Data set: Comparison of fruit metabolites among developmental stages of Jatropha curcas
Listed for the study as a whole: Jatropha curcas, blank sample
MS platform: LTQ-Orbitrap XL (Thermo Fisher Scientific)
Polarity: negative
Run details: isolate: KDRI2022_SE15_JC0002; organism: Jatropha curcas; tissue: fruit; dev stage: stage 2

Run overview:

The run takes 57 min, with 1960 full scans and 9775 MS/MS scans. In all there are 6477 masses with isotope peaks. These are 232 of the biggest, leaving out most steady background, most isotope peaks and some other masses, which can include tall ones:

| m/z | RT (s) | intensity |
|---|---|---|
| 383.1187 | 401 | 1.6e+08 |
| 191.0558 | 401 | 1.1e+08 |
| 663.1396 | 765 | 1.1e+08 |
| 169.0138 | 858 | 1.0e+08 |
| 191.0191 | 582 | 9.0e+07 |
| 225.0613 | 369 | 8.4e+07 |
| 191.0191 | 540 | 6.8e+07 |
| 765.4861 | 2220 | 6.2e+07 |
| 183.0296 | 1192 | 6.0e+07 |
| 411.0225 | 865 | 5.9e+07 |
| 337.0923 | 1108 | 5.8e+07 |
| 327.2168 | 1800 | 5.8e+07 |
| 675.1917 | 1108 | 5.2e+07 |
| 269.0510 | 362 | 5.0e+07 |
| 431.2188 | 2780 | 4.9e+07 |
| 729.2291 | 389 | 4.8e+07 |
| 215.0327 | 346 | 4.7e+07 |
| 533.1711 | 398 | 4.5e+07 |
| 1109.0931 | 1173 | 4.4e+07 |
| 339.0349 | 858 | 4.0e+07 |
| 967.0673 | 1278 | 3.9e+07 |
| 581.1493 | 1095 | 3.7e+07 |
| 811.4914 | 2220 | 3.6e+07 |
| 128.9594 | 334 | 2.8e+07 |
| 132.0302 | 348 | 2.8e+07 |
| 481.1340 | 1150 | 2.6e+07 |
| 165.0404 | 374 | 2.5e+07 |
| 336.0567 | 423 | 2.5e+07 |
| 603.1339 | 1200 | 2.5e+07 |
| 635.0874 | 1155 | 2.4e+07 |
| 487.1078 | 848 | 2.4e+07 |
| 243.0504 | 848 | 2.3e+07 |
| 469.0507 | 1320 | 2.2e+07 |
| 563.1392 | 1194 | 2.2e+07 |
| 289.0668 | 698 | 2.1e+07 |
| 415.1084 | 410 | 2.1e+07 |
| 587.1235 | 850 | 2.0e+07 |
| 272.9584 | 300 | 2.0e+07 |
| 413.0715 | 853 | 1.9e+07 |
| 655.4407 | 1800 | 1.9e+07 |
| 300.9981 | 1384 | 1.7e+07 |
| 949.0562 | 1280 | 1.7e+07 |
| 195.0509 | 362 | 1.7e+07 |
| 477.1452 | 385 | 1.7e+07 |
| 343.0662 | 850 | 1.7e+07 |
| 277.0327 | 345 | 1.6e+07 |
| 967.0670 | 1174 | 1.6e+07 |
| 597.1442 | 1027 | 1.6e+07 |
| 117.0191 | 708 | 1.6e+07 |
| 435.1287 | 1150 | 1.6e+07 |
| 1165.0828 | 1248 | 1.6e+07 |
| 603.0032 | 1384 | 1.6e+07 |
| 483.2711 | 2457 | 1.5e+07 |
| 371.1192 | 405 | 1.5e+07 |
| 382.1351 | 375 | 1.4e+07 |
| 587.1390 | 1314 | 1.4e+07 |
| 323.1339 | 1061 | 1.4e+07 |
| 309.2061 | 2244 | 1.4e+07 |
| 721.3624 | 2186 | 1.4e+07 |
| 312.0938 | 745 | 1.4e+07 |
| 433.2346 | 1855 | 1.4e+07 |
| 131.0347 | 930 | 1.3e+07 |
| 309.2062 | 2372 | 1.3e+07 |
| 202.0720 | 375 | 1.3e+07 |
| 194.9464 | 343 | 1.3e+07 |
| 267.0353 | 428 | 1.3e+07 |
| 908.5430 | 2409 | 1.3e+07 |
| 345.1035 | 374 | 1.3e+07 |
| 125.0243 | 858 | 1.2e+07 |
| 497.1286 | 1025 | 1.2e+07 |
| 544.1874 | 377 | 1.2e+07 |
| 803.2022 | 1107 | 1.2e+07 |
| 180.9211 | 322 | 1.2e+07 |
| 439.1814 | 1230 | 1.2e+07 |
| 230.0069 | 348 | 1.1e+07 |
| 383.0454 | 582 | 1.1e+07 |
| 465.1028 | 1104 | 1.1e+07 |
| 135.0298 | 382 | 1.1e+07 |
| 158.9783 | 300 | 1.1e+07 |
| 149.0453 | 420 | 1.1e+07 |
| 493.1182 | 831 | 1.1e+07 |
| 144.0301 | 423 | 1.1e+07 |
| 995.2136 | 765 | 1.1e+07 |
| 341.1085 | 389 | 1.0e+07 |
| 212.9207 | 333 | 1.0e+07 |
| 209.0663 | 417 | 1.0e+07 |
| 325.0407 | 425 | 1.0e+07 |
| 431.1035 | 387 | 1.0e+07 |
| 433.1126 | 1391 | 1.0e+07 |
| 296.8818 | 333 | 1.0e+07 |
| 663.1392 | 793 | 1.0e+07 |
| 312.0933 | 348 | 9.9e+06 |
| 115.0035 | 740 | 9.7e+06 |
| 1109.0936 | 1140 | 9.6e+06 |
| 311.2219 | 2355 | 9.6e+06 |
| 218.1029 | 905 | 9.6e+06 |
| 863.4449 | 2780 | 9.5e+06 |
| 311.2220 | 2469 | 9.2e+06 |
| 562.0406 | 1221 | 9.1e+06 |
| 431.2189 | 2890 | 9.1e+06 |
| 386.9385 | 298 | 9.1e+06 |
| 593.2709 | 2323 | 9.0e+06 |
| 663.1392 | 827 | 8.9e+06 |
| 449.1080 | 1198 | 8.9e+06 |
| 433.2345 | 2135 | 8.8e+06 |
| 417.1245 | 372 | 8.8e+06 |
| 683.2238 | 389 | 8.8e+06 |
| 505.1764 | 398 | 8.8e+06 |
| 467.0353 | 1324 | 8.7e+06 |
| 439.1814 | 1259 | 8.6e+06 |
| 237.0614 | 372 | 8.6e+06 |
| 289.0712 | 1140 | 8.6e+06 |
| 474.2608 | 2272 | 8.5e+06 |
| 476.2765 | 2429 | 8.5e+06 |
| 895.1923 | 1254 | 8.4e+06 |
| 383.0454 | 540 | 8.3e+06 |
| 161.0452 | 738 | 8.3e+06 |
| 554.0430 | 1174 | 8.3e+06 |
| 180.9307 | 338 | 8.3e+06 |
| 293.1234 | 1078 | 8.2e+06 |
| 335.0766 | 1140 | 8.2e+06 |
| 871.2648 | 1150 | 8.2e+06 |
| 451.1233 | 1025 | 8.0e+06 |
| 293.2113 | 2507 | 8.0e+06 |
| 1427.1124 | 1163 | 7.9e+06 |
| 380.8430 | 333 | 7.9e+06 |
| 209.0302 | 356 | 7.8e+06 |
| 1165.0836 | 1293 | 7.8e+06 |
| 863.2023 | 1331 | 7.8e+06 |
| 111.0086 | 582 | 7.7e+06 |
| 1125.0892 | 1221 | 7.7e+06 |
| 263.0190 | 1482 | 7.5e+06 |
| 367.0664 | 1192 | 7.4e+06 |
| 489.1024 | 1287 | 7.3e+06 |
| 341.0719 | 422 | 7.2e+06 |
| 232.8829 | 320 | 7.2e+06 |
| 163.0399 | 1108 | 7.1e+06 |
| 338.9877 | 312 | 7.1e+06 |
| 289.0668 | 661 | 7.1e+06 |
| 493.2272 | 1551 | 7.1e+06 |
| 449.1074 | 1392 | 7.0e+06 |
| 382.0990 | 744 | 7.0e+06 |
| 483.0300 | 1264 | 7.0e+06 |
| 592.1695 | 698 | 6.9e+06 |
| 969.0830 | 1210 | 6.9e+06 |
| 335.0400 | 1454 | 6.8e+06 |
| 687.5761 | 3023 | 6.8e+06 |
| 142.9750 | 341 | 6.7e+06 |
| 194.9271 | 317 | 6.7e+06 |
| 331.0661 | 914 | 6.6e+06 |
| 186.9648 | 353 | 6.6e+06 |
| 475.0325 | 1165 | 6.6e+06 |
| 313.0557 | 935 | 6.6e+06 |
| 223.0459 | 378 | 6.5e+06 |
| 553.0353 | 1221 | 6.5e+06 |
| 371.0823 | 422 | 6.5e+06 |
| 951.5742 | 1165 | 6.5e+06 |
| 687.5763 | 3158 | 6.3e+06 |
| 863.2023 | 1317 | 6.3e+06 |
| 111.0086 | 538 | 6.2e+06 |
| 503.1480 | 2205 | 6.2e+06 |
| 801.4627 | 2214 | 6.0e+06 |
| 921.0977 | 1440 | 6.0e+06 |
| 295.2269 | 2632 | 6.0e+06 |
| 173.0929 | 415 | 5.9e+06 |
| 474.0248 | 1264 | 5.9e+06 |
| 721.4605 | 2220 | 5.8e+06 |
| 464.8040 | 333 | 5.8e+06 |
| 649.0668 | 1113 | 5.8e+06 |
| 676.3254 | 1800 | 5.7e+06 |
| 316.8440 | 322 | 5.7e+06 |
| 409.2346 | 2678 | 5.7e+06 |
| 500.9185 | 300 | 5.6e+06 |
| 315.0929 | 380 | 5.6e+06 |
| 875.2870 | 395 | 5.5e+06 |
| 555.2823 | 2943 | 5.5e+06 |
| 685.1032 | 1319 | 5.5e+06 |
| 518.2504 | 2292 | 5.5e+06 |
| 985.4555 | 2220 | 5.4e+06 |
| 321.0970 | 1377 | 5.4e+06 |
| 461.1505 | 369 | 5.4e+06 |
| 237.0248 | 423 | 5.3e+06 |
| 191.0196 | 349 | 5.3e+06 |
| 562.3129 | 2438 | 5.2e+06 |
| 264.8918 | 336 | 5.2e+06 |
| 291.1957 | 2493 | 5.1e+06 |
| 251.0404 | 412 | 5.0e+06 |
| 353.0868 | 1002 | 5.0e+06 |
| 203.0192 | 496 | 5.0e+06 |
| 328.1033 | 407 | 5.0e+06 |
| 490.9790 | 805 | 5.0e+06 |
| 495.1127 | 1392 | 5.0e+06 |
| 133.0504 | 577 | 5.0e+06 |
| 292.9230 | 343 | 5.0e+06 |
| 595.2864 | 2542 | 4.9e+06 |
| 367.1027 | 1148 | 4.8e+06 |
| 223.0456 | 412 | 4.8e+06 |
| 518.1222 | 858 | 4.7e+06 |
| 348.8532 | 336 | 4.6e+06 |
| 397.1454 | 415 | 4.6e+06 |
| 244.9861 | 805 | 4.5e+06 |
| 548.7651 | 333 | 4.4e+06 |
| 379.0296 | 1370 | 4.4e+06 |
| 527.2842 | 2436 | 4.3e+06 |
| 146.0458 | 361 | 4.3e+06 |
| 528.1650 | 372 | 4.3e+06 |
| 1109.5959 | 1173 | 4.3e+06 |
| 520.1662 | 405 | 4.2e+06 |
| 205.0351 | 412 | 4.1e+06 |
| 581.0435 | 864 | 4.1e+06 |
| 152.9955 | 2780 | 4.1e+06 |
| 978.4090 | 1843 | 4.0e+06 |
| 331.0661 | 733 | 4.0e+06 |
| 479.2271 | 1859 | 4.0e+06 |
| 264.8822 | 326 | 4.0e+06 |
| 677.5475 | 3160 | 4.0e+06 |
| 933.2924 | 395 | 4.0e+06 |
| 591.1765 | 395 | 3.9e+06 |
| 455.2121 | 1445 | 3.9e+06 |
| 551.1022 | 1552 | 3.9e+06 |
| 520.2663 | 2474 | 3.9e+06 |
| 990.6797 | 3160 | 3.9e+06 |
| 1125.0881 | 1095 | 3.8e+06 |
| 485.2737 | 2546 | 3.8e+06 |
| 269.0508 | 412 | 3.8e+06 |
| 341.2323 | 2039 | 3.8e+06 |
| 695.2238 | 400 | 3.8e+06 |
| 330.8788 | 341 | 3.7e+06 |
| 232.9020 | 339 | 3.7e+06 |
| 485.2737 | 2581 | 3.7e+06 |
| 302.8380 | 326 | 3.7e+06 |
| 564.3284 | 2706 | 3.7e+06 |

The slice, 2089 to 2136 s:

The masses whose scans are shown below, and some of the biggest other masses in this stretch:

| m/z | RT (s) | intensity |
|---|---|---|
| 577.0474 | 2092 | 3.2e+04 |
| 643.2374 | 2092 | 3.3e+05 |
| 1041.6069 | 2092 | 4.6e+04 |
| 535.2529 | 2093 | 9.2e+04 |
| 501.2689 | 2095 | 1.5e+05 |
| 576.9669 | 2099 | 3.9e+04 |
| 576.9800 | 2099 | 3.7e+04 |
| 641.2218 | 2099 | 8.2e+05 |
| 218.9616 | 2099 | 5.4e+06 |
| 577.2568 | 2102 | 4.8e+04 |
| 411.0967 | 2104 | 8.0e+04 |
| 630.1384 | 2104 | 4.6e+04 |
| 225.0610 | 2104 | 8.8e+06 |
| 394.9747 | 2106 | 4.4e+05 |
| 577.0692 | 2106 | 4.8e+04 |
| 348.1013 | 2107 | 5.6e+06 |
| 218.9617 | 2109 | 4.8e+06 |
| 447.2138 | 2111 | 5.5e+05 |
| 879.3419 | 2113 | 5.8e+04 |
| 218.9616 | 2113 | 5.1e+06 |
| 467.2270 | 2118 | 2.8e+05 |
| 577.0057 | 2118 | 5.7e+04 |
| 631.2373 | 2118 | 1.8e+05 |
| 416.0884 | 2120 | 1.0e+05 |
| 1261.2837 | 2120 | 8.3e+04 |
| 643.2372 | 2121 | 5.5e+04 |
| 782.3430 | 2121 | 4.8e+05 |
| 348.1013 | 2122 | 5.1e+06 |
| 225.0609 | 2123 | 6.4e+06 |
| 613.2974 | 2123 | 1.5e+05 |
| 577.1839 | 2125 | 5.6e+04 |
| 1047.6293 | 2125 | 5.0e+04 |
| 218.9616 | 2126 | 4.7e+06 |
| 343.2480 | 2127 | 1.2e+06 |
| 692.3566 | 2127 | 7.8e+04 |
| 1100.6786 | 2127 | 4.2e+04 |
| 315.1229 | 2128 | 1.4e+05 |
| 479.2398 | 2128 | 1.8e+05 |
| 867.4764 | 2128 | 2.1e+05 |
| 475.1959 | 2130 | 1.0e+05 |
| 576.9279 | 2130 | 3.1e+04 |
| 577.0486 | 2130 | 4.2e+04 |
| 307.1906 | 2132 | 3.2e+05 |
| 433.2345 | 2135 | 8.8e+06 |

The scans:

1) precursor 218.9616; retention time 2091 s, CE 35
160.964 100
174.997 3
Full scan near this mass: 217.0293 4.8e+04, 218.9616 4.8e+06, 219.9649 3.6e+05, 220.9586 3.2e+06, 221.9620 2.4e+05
Ion formula C8H5Cl2O3-; adduct and structure open. This scan alone may not settle the call. Much of the strong signal is not assigned to this ion.

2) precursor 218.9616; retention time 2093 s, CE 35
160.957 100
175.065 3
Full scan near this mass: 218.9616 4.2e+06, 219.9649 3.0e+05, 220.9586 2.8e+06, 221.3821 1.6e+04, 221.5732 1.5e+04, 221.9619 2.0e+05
Likely 2,4-Dichlorophenoxyacetic acid, O=C(O)COc1ccc(Cl)cc1Cl (C8H6Cl2O3, [M-H]-).
Peaks: 160.957 C6H3Cl2O- (*Oc1ccc(Cl)cc1Cl)
Possible structures for C8H6Cl2O3 [M-H]- (probability): 2,4-Dichlorophenoxyacetic acid, O=C(O)COc1ccc(Cl)cc1Cl, p=74% | not listed, p=26%

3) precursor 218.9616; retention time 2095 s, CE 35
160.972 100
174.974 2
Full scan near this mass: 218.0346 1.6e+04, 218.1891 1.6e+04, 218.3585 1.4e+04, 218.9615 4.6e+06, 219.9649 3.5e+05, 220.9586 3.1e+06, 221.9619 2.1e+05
Best ion formula, uncertain: C8H5Cl2O3-. Much of the strong signal is not assigned to this ion.

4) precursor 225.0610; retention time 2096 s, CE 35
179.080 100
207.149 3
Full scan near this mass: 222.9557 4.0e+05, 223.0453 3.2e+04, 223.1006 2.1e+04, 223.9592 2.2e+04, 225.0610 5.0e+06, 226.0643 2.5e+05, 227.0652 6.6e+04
Best ion formula, uncertain: C7H13O8-. This scan alone may not settle the call. Much of the strong signal is not assigned to this ion.

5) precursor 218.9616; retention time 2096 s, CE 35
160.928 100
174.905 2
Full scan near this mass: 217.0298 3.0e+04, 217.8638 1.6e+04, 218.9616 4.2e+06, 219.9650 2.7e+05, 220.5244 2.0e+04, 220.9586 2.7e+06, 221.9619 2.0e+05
Ion formula C8H5Cl2O3-; adduct and structure open. This scan alone may not settle the call. Much of the strong signal is not assigned to this ion.

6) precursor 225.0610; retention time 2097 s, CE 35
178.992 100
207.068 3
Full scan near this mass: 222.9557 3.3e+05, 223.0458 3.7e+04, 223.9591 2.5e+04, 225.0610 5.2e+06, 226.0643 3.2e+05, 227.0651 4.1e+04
Best ion formula, uncertain: C7H13O8-. This scan alone may not settle the call. Much of the strong signal is not assigned to this ion.

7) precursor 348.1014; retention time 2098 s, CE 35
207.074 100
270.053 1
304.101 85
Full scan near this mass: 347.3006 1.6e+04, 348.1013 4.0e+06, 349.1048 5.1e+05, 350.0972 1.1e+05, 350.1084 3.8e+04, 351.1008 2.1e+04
[M-H]- of C16H19N3O4S; probably Ampicillin, CC1(C)SC2C(NC(=O)C(N)c3ccccc3)C(=O)N2C1C(=O)O or a near isomer. This scan alone may not settle the call.
Possible structures for C16H19N3O4S [M-H]- (probability): Ampicillin, CC1(C)SC2C(NC(=O)C(N)c3ccccc3)C(=O)N2C1C(=O)O, p=16% | Penicillin T, CC1(C)SC2C(NC(=O)Cc3ccc(N)cc3)C(=O)N2C1C(=O)O, p=3% | not listed, p=81%

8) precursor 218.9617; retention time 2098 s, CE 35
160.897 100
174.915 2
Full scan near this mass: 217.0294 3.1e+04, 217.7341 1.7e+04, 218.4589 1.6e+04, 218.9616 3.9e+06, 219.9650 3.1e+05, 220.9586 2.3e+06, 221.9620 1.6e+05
Best ion formula, uncertain: C8H5Cl2O3-. This scan alone may not settle the call. Much of the strong signal is not assigned to this ion.

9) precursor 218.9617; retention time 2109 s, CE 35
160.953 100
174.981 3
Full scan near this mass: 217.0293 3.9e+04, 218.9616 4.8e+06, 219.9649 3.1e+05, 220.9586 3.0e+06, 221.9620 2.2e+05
Tentatively 2,4-Dichlorophenoxyacetic acid, O=C(O)COc1ccc(Cl)cc1Cl (C8H6Cl2O3, [M-H]-). Much of the strong signal is not assigned to this ion.

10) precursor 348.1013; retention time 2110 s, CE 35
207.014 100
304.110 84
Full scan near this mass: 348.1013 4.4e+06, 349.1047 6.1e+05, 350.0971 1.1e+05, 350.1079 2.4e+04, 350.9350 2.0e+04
[M-H]- of C16H19N3O4S; probably Ampicillin, CC1(C)SC2C(NC(=O)C(N)c3ccccc3)C(=O)N2C1C(=O)O or a near isomer. This scan alone may not settle the call.
Peaks: 304.110 C15H18N3O2S- (loss of CO2)
Possible structures for C16H19N3O4S [M-H]- (probability): Ampicillin, CC1(C)SC2C(NC(=O)C(N)c3ccccc3)C(=O)N2C1C(=O)O, p=16% | Penicillin T, CC1(C)SC2C(NC(=O)Cc3ccc(N)cc3)C(=O)N2C1C(=O)O, p=3% | not listed, p=81%

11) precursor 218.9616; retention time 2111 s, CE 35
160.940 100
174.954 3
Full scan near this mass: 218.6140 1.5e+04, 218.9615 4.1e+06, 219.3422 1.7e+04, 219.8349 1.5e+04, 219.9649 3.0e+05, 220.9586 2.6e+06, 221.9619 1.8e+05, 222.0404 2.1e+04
Ion formula C8H5Cl2O3-; adduct and structure open. This scan alone may not settle the call. Much of the strong signal is not assigned to this ion.

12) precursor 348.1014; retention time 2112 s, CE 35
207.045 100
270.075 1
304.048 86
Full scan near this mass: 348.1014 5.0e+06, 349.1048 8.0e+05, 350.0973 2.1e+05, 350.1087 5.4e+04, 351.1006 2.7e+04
[M-H]- of C16H19N3O4S; a weak lead is Ampicillin, CC1(C)SC2C(NC(=O)C(N)c3ccccc3)C(=O)N2C1C(=O)O or something close to it. This scan alone may not settle the call.

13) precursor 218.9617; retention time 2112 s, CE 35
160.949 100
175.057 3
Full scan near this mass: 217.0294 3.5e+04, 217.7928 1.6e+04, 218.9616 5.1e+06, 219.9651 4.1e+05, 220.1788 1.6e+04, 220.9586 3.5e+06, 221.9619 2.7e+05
Best ion formula, uncertain: C8H5Cl2O3-. This scan alone may not settle the call. Much of the strong signal is not assigned to this ion.

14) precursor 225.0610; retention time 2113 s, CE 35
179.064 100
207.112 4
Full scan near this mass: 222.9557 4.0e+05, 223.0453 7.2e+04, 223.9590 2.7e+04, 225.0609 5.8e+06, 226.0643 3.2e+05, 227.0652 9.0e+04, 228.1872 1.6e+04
Best ion formula, uncertain: C7H13O8-. This scan alone may not settle the call. Much of the strong signal is not assigned to this ion.

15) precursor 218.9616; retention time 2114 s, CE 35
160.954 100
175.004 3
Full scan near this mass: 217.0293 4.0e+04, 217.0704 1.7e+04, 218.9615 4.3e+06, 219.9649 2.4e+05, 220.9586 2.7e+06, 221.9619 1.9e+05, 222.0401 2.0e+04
Tentatively 2,4-Dichlorophenoxyacetic acid, O=C(O)COc1ccc(Cl)cc1Cl (C8H6Cl2O3, [M-H]-). Much of the strong signal is not assigned to this ion.

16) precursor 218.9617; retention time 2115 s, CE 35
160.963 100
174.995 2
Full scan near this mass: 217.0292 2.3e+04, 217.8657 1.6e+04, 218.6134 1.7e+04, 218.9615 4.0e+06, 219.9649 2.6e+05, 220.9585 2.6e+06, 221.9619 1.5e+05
Ion formula C8H5Cl2O3-; adduct and structure open. This scan alone may not settle the call. Much of the strong signal is not assigned to this ion.

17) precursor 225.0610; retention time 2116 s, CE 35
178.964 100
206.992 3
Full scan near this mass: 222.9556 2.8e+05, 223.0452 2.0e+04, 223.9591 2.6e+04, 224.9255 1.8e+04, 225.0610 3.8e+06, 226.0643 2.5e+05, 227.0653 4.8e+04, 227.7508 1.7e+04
Best ion formula, uncertain: C7H13O8-. Much of the strong signal is not assigned to this ion.

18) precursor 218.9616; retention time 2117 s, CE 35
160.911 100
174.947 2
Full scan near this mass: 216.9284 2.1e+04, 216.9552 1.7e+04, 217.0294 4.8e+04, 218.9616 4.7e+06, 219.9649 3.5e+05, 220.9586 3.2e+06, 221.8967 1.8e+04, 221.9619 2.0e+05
Best ion formula, uncertain: C8H5Cl2O3-. This scan alone may not settle the call. Much of the strong signal is not assigned to this ion.

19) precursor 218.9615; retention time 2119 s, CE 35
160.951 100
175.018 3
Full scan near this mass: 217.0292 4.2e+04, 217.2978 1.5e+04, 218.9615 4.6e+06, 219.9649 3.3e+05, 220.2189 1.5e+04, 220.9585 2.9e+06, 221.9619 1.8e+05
Best ion formula, uncertain: C8H5Cl2O3-. Much of the strong signal is not assigned to this ion.

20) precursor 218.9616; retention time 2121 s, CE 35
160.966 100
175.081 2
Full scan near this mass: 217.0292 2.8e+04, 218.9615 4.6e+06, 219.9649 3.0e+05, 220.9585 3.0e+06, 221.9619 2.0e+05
Best ion formula, uncertain: C8H5Cl2O3-. Much of the strong signal is not assigned to this ion.

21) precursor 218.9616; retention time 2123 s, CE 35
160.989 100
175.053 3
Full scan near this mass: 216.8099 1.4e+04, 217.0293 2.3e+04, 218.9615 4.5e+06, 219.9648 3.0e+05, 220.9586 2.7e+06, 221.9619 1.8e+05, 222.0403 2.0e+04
Best ion formula, uncertain: C8H5Cl2O3-. This scan alone may not settle the call. Much of the strong signal is not assigned to this ion.

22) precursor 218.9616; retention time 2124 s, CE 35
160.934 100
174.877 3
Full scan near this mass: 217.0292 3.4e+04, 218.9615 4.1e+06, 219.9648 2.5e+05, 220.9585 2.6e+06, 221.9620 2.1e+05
Ion formula C8H5Cl2O3-; adduct and structure open. This scan alone may not settle the call. Much of the strong signal is not assigned to this ion.

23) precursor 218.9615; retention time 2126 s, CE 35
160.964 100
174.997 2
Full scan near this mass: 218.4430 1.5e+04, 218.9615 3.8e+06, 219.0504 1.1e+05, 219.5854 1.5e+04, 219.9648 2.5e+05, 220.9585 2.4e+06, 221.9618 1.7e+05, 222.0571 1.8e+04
Ion formula C8H5Cl2O3-; adduct and structure open. This scan alone may not settle the call. Much of the strong signal is not assigned to this ion.

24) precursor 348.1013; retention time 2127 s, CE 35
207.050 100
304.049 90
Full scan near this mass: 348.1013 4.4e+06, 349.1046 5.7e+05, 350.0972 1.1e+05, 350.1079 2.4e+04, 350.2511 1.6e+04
[M-H]- of C16H19N3O4S; a weak lead is Ampicillin, CC1(C)SC2C(NC(=O)C(N)c3ccccc3)C(=O)N2C1C(=O)O or something close to it. This scan alone may not settle the call.
Peaks: 207.050 C11H11O2S-

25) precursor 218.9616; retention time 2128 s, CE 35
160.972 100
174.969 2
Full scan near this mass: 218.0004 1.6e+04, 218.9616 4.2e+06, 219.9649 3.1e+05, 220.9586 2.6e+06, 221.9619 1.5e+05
Best ion formula, uncertain: C8H5Cl2O3-. Much of the strong signal is not assigned to this ion.

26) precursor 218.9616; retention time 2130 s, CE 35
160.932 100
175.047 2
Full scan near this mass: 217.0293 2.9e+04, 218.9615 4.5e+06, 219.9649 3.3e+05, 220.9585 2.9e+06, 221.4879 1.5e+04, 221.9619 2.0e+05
Best ion formula, uncertain: C8H5Cl2O3-. Much of the strong signal is not assigned to this ion.

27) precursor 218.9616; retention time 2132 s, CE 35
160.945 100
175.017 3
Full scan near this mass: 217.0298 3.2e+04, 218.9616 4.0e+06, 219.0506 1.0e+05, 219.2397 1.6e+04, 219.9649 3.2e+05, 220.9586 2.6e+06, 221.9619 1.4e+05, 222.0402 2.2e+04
Best ion formula, uncertain: C8H5Cl2O3-. This scan alone may not settle the call. Much of the strong signal is not assigned to this ion.

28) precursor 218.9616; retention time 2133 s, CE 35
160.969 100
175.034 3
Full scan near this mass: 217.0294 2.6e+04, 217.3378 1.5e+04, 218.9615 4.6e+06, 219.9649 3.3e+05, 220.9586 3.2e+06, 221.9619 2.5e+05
Best ion formula, uncertain: C8H5Cl2O3-. Much of the strong signal is not assigned to this ion.

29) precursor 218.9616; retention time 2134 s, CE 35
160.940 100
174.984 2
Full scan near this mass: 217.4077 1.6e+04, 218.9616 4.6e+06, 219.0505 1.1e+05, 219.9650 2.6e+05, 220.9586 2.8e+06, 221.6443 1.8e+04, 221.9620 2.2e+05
Ion formula C8H5Cl2O3-; adduct and structure open. This scan alone may not settle the call. Much of the strong signal is not assigned to this ion.

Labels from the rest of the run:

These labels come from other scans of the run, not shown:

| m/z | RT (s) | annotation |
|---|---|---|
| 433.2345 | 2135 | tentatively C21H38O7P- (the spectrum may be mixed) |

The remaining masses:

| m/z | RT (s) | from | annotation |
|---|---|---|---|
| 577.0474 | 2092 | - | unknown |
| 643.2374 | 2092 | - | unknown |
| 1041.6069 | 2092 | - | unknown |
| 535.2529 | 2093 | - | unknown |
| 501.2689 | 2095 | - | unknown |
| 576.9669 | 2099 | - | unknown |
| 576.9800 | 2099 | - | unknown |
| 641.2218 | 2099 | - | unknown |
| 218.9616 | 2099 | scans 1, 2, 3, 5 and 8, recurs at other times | likely 2,4-Dichlorophenoxyacetic acid, C8H6Cl2O3 [M-H]- (perhaps background, or a peak's tail) |
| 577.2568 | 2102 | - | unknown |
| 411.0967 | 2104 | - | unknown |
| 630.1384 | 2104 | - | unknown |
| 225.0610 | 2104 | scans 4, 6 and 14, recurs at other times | tentatively C7H13O8- (the spectrum may be mixed) (perhaps background, or a peak's tail) |
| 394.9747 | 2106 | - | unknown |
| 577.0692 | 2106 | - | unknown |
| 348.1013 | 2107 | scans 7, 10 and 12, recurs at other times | likely Ampicillin or an isomer, C16H19N3O4S [M-H]- (perhaps background, or a peak's tail) |
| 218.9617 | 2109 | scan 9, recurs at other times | tentatively 2,4-Dichlorophenoxyacetic acid, C8H6Cl2O3 [M-H]- (the spectrum may be mixed) (perhaps background, or a peak's tail) |
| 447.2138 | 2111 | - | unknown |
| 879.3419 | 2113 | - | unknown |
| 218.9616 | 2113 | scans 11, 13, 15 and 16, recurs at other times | tentatively 2,4-Dichlorophenoxyacetic acid, C8H6Cl2O3 [M-H]- (the spectrum may be mixed) (perhaps background, or a peak's tail) |
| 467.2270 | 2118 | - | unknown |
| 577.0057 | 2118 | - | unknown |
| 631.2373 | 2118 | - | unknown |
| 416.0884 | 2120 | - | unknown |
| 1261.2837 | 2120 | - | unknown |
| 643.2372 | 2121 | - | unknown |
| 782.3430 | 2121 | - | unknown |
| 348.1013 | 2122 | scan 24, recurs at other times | tentatively Ampicillin or an isomer, C16H19N3O4S [M-H]- (perhaps background, or a peak's tail) |
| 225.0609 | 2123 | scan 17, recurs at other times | tentatively C7H13O8- (the spectrum may be mixed) (perhaps background, or a peak's tail) |
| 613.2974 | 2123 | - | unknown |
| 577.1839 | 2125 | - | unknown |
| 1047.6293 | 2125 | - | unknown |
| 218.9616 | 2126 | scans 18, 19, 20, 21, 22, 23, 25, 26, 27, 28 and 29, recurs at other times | tentatively C8H5Cl2O3- (the spectrum may be mixed) (perhaps background, or a peak's tail) |
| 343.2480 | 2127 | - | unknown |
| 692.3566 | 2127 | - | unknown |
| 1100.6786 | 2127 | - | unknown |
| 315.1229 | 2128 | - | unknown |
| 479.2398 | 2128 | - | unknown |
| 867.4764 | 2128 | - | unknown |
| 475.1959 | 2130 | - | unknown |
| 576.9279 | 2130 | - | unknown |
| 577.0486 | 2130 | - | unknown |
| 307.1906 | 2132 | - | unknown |